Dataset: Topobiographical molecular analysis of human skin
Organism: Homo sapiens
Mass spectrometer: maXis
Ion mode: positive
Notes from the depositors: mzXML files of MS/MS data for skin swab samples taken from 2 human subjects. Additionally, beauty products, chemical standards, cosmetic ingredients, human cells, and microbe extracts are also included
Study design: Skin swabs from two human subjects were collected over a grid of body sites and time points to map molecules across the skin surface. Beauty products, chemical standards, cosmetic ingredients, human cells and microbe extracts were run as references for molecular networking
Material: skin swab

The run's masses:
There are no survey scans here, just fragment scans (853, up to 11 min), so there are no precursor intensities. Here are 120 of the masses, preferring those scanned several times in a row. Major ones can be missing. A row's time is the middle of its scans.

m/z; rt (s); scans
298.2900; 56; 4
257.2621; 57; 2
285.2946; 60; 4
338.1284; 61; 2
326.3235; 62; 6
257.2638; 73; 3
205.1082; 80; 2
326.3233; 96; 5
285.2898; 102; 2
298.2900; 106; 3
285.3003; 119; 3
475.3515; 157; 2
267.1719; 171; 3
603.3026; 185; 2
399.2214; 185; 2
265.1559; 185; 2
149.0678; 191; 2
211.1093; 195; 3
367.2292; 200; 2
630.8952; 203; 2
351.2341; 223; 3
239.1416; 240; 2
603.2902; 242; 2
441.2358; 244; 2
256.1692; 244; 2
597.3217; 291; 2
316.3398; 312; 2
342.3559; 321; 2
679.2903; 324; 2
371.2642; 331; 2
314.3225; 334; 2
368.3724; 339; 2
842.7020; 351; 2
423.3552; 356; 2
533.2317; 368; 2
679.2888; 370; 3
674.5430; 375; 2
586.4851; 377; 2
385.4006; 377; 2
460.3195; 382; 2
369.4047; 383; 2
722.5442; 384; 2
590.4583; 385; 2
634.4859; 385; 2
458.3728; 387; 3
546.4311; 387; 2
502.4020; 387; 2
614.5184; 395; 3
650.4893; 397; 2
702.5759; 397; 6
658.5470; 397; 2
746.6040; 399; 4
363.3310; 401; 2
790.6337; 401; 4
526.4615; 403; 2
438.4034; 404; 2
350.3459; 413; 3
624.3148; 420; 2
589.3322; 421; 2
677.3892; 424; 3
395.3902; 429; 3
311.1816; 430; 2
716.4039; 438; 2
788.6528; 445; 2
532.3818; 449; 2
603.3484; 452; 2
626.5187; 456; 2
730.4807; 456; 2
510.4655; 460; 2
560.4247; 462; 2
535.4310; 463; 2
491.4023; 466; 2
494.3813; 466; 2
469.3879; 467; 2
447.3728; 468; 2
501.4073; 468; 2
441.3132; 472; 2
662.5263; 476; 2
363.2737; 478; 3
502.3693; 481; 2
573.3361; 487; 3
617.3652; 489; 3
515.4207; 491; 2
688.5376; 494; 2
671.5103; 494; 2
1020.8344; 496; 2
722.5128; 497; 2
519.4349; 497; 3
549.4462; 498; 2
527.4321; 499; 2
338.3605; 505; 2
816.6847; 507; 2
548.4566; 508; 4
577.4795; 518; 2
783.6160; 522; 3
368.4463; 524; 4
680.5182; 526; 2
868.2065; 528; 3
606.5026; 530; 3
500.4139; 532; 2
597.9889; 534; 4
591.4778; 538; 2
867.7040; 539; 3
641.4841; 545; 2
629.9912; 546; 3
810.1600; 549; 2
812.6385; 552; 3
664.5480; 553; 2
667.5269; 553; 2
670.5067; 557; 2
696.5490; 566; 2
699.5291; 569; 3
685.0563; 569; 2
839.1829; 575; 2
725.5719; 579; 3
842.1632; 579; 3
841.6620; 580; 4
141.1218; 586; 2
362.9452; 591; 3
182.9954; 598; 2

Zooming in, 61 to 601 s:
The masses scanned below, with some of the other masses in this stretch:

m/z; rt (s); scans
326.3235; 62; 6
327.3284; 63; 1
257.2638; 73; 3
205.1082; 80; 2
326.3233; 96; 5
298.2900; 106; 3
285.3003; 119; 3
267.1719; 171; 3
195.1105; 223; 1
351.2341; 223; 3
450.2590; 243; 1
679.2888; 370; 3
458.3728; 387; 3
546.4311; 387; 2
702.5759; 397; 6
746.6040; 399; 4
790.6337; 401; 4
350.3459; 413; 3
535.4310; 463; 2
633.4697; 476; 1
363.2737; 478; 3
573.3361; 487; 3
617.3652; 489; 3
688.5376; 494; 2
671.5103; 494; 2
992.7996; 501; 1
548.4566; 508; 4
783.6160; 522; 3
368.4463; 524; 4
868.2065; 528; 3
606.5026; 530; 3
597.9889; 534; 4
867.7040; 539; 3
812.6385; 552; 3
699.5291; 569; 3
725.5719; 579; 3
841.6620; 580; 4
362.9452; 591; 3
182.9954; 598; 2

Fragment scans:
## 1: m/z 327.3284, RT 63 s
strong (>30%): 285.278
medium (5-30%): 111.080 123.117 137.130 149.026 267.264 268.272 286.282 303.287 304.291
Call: Ion formula probably C21H43O2+. A better scan would help confirm this.
Candidates for C21H42O2 [M+H]+, with the chance of each: propyl octadecanoate, CCCCCCCCCCCCCCCCCC(=O)OCCC 0.12; propan-2-yl octadecanoate, CCCCCCCCCCCCCCCCCC(=O)OC(C)C 0.06; Pentadecyl hexanoate, CCCCCCCCCCCCCCCOC(=O)CCCCC 0.03; none of these 0.79
Peak assignments: 285.278 C18H37O2+ (loss of C3H6); 267.264 C18H35O+ (loss of C3H8O); 123.117 C9H15+; 111.080 C7H11O+

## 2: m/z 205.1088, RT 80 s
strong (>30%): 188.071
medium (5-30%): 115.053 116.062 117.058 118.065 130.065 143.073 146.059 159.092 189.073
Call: Probably not a sample metabolite as such: calcium adduct ion, CaC6H19N3O2+. A better scan would help confirm this.

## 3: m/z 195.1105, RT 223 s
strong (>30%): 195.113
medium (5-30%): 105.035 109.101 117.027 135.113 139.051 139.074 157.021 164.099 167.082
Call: Ion formula probably C10H15N2O2+. A better scan would help confirm this.

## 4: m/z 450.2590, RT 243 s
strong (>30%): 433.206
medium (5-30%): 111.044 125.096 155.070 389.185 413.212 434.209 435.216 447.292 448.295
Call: Ion formula probably C23H36N3O6+. This spectrum alone may not be enough to confirm it. Some main peaks are unassigned, so the spectrum may be mixed.

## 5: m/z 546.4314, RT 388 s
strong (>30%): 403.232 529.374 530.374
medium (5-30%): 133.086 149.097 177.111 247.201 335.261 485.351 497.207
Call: Ion formula probably C30H60NO7+. A better scan would help confirm this. Some main peaks are unassigned, so the spectrum may be mixed.

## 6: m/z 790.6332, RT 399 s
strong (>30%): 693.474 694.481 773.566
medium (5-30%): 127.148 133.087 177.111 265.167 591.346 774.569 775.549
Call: Ion formula probably C44H89NO8P+.

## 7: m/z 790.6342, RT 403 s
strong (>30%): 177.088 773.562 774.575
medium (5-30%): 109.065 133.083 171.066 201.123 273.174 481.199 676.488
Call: Ion formula probably C44H89NO8P+. A better scan would help confirm this.

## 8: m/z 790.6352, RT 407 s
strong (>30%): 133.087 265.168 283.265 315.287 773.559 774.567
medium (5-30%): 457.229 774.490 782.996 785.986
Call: Ion formula probably C44H89NO8P+. A better scan would help confirm this.

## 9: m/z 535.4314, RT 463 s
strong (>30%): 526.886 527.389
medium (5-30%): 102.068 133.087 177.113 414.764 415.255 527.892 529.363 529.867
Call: Ion formula probably C28H59N2O7+. Another ion of the same compound would help confirm this.

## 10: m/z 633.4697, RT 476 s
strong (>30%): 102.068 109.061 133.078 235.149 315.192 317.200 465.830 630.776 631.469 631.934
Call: Ion formula probably C36H66NaO7+. This spectrum alone may not be enough to confirm it.

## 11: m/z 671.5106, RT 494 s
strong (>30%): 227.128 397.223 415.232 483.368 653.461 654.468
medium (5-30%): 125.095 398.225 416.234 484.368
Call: Ion formula probably C38H71O9+.
Peak assignments: 483.368 C28H51O6+; 415.232 C21H35O8+; 227.128 C12H19O4+; 125.095 C8H13O+

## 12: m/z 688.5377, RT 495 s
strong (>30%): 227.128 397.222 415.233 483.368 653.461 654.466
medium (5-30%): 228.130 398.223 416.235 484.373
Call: Ion formula probably C38H74NO9+. Some main peaks are unassigned, so the spectrum may be mixed.

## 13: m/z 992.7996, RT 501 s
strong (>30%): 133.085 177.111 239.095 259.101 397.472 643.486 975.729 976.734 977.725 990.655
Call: Ion formula probably C61H111KNO6+. Another ion of the same compound would help confirm this.

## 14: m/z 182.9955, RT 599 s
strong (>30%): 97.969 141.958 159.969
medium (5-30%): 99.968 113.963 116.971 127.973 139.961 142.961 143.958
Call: Reads as inorganic or metal-containing ion.

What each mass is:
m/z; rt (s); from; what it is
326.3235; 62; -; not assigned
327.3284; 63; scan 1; tentatively C21H43O2+
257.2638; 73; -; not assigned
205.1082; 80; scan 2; probably a calcium adduct ion
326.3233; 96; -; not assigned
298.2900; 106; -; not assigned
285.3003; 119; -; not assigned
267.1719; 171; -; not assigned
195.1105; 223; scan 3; tentatively C10H15N2O2+
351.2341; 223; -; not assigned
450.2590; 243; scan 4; tentatively C23H36N3O6+ (the spectrum may be mixed)
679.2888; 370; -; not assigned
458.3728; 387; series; likely an ethoxylated polymer, in a series with steps of C2H4O
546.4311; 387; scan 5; tentatively C30H60NO7+ (the spectrum may be mixed), in a PEG-type series, so probably a contaminant
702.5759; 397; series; likely an ethoxylated polymer, in a series with steps of C2H4O
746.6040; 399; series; likely an ethoxylated polymer, in a series with steps of C2H4O
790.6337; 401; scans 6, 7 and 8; tentatively C44H89NO8P+, in a PEG-type series, so probably a contaminant
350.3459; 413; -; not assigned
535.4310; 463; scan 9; tentatively C28H59N2O7+
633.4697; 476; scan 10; tentatively C36H66NaO7+
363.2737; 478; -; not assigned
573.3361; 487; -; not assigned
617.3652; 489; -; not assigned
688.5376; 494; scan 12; tentatively C38H74NO9+ (the spectrum may be mixed)
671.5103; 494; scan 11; tentatively C38H71O9+
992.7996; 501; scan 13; tentatively C61H111KNO6+
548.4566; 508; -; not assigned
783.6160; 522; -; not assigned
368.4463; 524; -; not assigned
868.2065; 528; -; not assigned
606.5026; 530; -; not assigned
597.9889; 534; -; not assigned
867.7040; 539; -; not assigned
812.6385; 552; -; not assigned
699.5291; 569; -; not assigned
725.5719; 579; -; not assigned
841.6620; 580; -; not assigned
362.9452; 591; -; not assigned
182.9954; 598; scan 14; probably an inorganic or metal-containing ion